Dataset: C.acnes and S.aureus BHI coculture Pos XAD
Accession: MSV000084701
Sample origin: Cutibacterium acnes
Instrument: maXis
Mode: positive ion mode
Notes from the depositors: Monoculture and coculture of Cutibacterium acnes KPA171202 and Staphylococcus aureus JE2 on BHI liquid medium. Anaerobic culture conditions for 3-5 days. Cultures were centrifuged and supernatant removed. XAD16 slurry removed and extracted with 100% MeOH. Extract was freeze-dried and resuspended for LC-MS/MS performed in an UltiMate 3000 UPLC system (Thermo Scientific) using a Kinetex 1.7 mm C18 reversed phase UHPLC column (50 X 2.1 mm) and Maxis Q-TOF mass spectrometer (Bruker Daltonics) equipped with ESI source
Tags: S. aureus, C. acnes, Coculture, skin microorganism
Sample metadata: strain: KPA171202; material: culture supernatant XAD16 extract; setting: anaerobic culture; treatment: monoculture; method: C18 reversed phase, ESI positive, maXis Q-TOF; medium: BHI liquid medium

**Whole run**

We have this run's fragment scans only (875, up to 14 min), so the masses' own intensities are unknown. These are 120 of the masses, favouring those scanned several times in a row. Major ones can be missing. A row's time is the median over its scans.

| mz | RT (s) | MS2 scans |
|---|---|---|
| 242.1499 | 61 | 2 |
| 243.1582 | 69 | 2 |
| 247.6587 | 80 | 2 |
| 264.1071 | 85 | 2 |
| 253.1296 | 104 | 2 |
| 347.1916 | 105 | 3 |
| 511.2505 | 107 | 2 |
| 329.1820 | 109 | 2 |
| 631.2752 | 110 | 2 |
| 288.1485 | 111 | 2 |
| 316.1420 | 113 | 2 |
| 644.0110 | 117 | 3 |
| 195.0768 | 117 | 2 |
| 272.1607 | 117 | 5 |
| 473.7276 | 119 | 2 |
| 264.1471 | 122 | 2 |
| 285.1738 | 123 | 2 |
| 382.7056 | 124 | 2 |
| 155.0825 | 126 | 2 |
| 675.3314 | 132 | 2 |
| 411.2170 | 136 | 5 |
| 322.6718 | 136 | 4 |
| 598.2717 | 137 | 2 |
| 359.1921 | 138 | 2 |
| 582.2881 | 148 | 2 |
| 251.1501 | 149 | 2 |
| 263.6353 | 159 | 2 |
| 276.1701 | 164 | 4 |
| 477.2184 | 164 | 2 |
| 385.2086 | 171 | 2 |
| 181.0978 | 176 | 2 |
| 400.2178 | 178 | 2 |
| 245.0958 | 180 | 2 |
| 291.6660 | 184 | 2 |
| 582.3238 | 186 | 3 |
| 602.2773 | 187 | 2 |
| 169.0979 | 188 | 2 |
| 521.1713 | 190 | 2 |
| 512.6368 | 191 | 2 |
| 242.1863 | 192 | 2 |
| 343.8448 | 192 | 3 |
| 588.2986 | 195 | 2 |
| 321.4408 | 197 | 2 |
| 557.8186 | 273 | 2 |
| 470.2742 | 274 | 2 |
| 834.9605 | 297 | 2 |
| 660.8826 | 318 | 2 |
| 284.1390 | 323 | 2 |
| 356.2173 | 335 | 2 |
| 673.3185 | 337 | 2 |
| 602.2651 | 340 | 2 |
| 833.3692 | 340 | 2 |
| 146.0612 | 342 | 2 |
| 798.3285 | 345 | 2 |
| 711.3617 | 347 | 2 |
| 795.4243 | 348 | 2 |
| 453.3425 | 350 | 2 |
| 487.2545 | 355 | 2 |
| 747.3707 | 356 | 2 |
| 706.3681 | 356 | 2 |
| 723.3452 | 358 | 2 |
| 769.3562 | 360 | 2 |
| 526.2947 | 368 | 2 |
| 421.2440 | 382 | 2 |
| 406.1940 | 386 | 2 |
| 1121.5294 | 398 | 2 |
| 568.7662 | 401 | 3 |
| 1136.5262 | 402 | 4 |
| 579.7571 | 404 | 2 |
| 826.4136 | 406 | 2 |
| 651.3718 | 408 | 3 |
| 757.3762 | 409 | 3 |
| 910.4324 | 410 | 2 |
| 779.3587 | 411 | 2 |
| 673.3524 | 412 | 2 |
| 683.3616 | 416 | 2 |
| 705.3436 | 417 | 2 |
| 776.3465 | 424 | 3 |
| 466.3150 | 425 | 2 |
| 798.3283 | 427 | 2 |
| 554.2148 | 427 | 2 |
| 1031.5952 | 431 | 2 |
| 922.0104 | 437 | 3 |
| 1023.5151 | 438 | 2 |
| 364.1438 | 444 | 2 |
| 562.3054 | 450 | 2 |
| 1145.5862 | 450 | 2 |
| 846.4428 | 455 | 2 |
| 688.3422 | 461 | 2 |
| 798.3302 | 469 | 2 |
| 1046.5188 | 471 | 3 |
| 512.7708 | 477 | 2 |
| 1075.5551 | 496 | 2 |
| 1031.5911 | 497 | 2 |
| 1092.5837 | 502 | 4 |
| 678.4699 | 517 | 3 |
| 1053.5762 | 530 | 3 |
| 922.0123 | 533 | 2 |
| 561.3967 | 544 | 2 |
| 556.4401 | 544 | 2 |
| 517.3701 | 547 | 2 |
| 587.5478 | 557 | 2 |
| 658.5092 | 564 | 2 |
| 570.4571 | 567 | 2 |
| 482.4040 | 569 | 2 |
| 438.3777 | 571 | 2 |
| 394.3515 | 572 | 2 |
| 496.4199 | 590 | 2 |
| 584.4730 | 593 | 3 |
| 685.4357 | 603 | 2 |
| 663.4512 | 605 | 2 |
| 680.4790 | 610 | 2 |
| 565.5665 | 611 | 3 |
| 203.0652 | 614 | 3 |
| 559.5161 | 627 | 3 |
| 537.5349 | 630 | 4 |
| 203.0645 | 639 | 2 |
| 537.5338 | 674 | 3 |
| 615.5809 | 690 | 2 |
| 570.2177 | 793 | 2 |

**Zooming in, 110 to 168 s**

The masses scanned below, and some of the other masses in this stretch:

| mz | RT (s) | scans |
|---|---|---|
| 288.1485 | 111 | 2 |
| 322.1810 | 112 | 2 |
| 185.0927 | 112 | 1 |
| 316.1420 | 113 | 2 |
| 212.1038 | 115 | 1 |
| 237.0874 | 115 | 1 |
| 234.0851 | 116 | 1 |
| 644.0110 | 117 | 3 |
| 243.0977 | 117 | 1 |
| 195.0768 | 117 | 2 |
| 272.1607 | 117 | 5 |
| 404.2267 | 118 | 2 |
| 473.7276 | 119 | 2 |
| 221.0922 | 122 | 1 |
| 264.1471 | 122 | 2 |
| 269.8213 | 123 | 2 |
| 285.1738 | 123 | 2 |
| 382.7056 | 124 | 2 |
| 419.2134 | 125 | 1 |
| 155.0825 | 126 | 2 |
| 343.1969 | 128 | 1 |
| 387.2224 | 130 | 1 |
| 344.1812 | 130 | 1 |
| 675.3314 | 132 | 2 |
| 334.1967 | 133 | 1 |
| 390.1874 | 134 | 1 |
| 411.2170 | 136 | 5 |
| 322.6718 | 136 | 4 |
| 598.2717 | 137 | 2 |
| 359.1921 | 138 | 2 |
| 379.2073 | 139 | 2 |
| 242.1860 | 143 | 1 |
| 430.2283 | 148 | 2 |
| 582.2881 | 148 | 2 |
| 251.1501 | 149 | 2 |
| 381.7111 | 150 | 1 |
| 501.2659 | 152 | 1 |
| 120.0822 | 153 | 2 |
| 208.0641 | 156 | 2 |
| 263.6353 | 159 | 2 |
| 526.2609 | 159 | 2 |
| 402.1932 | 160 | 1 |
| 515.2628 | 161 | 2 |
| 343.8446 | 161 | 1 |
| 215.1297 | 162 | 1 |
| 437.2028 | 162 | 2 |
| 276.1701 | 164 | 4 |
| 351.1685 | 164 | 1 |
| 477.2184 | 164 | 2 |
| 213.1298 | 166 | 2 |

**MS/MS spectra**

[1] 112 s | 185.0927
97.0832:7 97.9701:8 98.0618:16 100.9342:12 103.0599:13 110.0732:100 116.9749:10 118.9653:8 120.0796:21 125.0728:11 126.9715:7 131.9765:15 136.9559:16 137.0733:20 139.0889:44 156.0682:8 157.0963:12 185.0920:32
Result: The ion is C8H13N2O3+. A better scan would help confirm this.

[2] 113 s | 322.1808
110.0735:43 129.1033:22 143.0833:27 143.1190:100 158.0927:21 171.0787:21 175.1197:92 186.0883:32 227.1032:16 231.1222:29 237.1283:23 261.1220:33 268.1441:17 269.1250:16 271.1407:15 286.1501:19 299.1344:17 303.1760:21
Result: Small ions: 143.1190 C7H15N2O+, 129.1033 C6H13N2O+.

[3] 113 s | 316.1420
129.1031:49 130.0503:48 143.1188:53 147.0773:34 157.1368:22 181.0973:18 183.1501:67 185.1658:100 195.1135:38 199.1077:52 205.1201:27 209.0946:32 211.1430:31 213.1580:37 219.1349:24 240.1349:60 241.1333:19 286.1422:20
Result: Small ions: 143.1188 C7H15N2O+, 130.0503 C5H8NO3+, 129.1031 C6H13N2O+. Formula candidates: C13H23N3O4P+ 0.14.

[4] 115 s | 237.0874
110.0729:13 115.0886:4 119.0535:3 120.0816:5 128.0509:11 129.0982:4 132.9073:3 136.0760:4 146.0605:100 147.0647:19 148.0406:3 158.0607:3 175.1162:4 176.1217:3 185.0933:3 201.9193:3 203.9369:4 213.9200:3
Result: The ion is C11H13N2O4+.
Structure candidates for C11H12N2O4 [M+H]+, most likely first: 3-(3-hydroxy-2-oxo-2,3-dihydro-1H-indol-3-yl)-alanine, NC(CC1(O)C(=O)Nc2ccccc21)C(=O)O 0.21; Formylkynurenine, NC(CC(=O)c1ccccc1NC=O)C(=O)O 0.11; none of these 0.68
Peak assignments: m/z 120.0816 C8H10N+; m/z 136.0760 C8H10NO+; m/z 146.0605 C9H8NO+ (C2H5NO3 lost)

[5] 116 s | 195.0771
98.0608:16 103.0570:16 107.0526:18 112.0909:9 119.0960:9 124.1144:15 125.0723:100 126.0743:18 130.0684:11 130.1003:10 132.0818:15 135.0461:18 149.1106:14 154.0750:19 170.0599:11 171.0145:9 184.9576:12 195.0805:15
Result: The ion is C9H11N2O3+. A better scan would help confirm this.

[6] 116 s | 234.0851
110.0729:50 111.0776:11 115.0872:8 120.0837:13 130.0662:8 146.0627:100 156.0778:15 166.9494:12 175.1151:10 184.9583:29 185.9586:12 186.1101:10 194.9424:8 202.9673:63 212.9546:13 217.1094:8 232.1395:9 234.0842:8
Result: The ion is C9H13N3NaO3+. Another ion of the same compound would help confirm this. Some main peaks are unassigned, so the spectrum may be mixed.

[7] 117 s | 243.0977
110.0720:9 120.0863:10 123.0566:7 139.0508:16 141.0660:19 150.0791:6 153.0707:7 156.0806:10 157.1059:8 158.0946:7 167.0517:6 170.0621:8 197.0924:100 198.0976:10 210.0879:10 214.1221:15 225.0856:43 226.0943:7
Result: Best ion formula, uncertain: C10H15N2O5+.
Peak assignments: m/z 139.0508 C6H7N2O2+; m/z 141.0660 C6H9N2O2+; m/z 197.0924 C9H13N2O3+ (CH2O2 lost)

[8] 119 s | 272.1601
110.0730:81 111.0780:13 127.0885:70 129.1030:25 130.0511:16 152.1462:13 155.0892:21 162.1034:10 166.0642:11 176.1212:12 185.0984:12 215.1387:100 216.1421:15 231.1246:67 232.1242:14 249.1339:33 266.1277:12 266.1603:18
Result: Likely formula C12H21N3O4 ([M+H]+, ion C12H22N3O4+). Some main peaks are unassigned, so the spectrum may be mixed.

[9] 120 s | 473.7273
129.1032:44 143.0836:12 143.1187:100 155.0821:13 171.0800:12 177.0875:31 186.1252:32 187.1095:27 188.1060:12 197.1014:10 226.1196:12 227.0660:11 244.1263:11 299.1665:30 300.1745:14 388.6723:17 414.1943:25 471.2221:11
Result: Small ions: 143.1187 C7H15N2O+, 129.1032 C6H13N2O+.

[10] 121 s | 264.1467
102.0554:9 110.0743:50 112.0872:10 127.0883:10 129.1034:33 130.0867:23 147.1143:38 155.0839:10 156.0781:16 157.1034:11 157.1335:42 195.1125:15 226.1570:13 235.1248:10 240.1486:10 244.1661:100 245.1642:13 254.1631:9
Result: Small ions: 130.0867 C6H12NO2+, 129.1034 C6H13N2O+, 102.0554 C4H8NO2+.

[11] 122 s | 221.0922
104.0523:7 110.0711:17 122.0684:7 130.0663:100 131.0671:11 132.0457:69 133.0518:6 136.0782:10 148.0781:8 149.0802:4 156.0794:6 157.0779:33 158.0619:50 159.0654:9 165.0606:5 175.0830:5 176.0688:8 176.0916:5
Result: [M+H]+ of C11H12N2O3; best candidate, uncertain: Oxindolylalanine, NC(CC1C(=O)Nc2ccccc21)C(=O)O. A better scan would help confirm this.
Structure candidates for C11H12N2O3 [M+H]+, most likely first: Oxindolylalanine, NC(CC1C(=O)Nc2ccccc21)C(=O)O 0.51; 2-amino-3-(3-hydroxyindol-3-yl)propanoic acid, NC(CC1(O)C=Nc2ccccc21)C(=O)O 0.03; none of these 0.46
Peak assignments: m/z 130.0663 C9H8N+ (C2H5NO3 lost); m/z 132.0457 C8H6NO+ (C3H7NO2 lost)

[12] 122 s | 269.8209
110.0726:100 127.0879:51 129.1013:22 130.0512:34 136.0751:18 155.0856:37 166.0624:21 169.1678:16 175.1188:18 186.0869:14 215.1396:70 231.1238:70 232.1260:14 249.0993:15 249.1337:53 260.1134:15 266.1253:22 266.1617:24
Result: No confident match or formula.

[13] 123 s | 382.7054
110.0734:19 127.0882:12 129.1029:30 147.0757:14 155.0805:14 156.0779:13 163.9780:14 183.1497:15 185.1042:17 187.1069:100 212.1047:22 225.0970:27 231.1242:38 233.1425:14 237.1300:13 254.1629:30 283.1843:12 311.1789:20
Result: Small ions: 129.1029 C6H13N2O+.

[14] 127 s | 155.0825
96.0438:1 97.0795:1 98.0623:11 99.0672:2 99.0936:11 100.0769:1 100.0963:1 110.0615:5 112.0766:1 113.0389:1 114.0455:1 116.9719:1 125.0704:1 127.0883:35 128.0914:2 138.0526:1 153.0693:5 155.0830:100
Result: Mass differences fit CO to 127.0883, CH3NO to 110.0615.

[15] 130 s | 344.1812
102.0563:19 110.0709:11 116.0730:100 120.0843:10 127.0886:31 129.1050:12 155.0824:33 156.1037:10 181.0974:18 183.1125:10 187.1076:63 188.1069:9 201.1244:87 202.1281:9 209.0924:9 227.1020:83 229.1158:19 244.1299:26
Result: Best ion formula, uncertain: C15H26N3O6+.
Peak assignments: m/z 110.0709 C5H8N3+; m/z 155.0824 C7H11N2O2+; m/z 181.0974 C9H13N2O2+; m/z 183.1125 C9H15N2O2+; m/z 187.1076 C8H15N2O3+; m/z 188.1069 C12H14NO+; m/z 201.1244 C9H17N2O3+; m/z 209.0924 C10H13N2O3+; m/z 227.1020 C10H15N2O4+; m/z 244.1299 C10H18N3O4+

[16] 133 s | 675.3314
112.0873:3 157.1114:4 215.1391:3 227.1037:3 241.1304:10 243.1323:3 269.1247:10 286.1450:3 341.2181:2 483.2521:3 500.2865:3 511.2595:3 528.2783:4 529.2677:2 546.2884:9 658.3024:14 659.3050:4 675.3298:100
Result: Likely formula C27H46N8O12 ([M+H]+, ion C27H47N8O12+).
Structure candidates for C27H46N8O12 [M+H]+, most likely first: CC(C)CC(NC(=O)C(CCC(=O)O)NC(=O)C(N)CCCN=C(N)N)C(=O)NC(CCC(=O)O)C(=O)NC(CCC(=O)O)C(=O)O 0.16; CCC(C)C(NC(=O)C(CCC(=O)O)NC(=O)C(N)CCCNC(=N)N)C(=O)NC(CCC(=O)O)C(=O)NC(CCC(=O)O)C(=O)O (in silico) 0.05; none of these 0.79
Peak assignments: m/z 112.0873 C5H10N3+; m/z 215.1391 C10H19N2O3+; m/z 241.1304 C10H17N4O3+; m/z 286.1450 C17H20NO3+; m/z 483.2521 C16H35N8O9+; m/z 511.2595 C20H39N4O11+; m/z 546.2884 C22H40N7O9+; m/z 658.3024 C27H44N7O12+ (NH3 lost); m/z 675.3298 C27H47N8O12+ precursor

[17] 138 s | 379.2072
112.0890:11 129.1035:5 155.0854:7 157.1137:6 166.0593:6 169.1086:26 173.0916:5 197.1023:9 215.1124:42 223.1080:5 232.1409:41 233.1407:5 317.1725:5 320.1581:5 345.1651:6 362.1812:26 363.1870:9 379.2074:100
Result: The ion is C17H27N6O4+. Class: Polypeptides.
Peak assignments: m/z 155.0854 C12H11+; m/z 169.1086 C7H13N4O+; m/z 173.0916 C7H13N2O3+; m/z 223.1080 C11H15N2O3+; m/z 232.1409 C8H18N5O3+; m/z 233.1407 C12H17N4O+; m/z 317.1725 C15H21N6O2+ (C2H6O2 lost); m/z 320.1581 C14H20N6O3+•; m/z 362.1812 C17H24N5O4+ (NH3 lost); m/z 379.2074 C17H27N6O4+ precursor

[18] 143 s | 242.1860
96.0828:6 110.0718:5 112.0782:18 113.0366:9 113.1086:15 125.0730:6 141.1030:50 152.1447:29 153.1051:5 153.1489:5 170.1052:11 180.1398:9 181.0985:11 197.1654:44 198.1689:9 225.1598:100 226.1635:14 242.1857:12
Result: The ion is C12H24N3O2+. A better scan would help confirm this.
Structure candidates for C12H23N3O2 [M+H]+, most likely first: 3-(4-aminobutyl)-6-(2-methylpropyl)piperazine-2,5-dione, CC(C)CC1NC(=O)C(CCCCN)NC1=O 0.33; 3-(4-aminobutyl)-6-[(2S)-butan-2-yl]piperazine-2,5-dione, CCC(C)C1NC(=O)C(CCCCN)NC1=O (in silico) 0.08; none of these 0.59
Peak assignments: m/z 110.0718 C5H8N3+; m/z 141.1030 C7H13N2O+; m/z 152.1447 C10H18N+ (C2H6N2O2 lost); m/z 197.1654 C11H21N2O+ (CH3NO lost); m/z 225.1598 C12H21N2O2+ (NH3 lost); m/z 242.1857 C12H24N3O2+ precursor

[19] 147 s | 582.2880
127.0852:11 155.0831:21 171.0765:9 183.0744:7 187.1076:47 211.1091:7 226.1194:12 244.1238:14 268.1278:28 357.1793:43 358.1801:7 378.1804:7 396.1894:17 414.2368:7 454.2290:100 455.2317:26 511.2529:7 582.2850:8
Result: Likely formula C25H39N7O9 ([M+H]+, ion C25H40N7O9+).
Structure candidates for C25H39N7O9 [M+H]+, most likely first: CC(N)C(=O)NCC(=O)N1CCCC1C(=O)N1CC(O)CC1C(=O)NCC(=O)N1CCCC1C(=O)NC(C)C(=O)O (in silico) 0.16; none of these 0.84
Peak assignments: m/z 171.0765 C7H11N2O3+; m/z 187.1076 C8H15N2O3+; m/z 211.1091 C10H15N2O3+; m/z 226.1194 C10H16N3O3+; m/z 244.1238 C19H16+•; m/z 378.1804 C22H24N3O3+; m/z 396.1894 C17H26N5O6+; m/z 511.2529 C22H35N6O8+ (C3H5NO lost); m/z 582.2850 C25H40N7O9+ precursor

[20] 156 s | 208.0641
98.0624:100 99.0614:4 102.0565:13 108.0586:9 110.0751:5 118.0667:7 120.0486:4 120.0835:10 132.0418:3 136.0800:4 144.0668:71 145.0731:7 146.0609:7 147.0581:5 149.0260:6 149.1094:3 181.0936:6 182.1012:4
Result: The ion is C7H14NO4S+. A better scan would help confirm this. Some main peaks are unassigned, so the spectrum may be mixed.

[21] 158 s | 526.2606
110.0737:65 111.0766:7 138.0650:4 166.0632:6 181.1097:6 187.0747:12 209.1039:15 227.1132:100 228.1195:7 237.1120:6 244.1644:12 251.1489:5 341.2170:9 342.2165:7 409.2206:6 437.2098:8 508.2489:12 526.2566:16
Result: [M+H]+ of C22H35N7O8; a weak lead is CC(C)CC(NC(=O)CNC(=O)C(N)CCC(=O)O)C(=O)NC(Cc1cnc[nH]1)C(=O)NC(C)C(=O)O or something close to it. Class: Polypeptides.
Structure candidates for C22H35N7O8 [M+H]+, most likely first: CC(C)CC(NC(=O)CNC(=O)C(N)CCC(=O)O)C(=O)NC(Cc1cnc[nH]1)C(=O)NC(C)C(=O)O 0.24; CCC(C)C(NC(=O)CNC(=O)C(N)CCC(=O)O)C(=O)NC(Cc1cnc[nH]1)C(=O)NC(C)C(=O)O (in silico) 0.03; none of these 0.73
Peak assignments: m/z 209.1039 C9H13N4O2+; m/z 237.1120 C13H17O4+; m/z 251.1489 C11H23O6+; m/z 409.2206 C18H29N6O5+

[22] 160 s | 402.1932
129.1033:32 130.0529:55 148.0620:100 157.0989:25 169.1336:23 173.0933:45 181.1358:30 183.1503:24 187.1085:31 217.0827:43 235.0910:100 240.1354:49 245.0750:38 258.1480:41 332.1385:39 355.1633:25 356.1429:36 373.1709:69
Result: Small ions: 129.1033 C6H13N2O+.

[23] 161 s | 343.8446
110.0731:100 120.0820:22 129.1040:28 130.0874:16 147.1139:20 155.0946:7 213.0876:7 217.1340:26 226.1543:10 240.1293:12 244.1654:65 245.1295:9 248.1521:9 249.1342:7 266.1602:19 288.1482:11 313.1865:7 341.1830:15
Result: Small ions: 130.0874 C6H12NO2+, 120.0820 C8H10N+. Often a marker: 120.0820 (phenylalanine immonium); isomers are possible.

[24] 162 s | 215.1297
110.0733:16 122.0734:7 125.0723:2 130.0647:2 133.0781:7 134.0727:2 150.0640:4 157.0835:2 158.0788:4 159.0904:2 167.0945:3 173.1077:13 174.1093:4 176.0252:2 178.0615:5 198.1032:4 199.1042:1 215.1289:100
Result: The ion is C12H15N4+. A better scan would help confirm this.

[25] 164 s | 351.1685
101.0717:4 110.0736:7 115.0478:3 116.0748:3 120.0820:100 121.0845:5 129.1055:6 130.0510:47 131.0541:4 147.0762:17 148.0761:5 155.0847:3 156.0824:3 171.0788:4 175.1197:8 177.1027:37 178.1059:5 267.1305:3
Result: [M+H]+ of C16H22N4O5; a weak lead is Gly-Phe-Gln, NCC(=O)NC(Cc1ccccc1)C(=O)NC(CCC(N)=O)C(=O)O or something close to it.
Peak assignments: m/z 101.0717 C4H9N2O+; m/z 120.0820 C8H10N+; m/z 130.0510 C5H8NO3+; m/z 147.0762 C5H11N2O3+; m/z 148.0761 C9H10NO+; m/z 175.1197 C6H15N4O2+; m/z 177.1027 C10H13N2O+

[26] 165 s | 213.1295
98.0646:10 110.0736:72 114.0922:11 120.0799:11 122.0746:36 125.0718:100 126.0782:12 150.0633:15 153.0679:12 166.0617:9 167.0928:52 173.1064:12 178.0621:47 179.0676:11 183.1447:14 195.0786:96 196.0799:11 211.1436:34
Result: Unassigned.

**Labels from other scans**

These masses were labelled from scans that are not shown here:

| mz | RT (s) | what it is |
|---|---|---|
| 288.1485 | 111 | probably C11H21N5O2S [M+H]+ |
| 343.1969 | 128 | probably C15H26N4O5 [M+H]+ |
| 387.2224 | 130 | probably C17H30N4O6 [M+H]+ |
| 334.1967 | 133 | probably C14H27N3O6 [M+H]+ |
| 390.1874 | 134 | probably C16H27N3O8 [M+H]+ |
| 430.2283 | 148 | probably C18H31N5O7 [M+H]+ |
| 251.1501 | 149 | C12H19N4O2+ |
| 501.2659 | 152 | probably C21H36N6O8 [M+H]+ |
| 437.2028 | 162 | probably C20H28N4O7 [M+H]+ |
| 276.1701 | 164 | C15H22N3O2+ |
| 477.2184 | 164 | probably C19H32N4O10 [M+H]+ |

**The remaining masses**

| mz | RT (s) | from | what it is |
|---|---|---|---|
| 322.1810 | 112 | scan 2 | not assigned |
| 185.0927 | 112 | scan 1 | probably C8H13N2O3+ |
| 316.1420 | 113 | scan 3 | not assigned |
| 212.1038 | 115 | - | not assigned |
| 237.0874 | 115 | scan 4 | C11H13N2O4+ |
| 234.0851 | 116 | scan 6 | probably C9H13N3NaO3+ (the spectrum may be mixed) |
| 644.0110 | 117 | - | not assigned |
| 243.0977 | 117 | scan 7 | tentatively C10H15N2O5+ |
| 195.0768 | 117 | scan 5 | probably C9H11N2O3+ |
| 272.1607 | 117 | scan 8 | probably C12H21N3O4 [M+H]+ (the spectrum may be mixed) |
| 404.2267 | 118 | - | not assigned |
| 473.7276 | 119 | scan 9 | not assigned |
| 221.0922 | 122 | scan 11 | tentatively Oxindolylalanine, C11H12N2O3 [M+H]+ |
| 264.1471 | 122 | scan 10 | not assigned |
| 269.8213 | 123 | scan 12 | not assigned |
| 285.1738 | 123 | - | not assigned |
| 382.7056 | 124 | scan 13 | not assigned |
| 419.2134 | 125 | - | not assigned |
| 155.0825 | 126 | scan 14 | not assigned |
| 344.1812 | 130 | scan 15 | tentatively C15H26N3O6+ |
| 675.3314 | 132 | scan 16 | probably C27H46N8O12 [M+H]+ |
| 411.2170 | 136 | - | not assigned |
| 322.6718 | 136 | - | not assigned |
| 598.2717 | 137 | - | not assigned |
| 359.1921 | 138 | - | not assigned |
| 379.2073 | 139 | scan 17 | C17H27N6O4+ |
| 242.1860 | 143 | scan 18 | probably C12H24N3O2+ |
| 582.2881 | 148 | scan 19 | probably C25H39N7O9 [M+H]+ |
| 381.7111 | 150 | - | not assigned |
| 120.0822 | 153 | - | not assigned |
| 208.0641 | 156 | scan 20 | probably C7H14NO4S+ (the spectrum may be mixed) |
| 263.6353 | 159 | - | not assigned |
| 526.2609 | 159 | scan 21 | tentatively CC(C)CC(NC(=O)CNC(=O)C(N)CCC(=O)O)C(=O)NC(Cc1cnc[nH]1)C(=O)NC(C)C(=O)O or an isomer, C22H35N7O8 [M+H]+ |
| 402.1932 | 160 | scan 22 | not assigned |
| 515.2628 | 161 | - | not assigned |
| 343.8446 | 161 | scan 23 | not assigned |
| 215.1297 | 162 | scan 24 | probably C12H15N4+ |
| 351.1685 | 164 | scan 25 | tentatively Gly-Phe-Gln or an isomer, C16H22N4O5 [M+H]+ |
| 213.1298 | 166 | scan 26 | not assigned |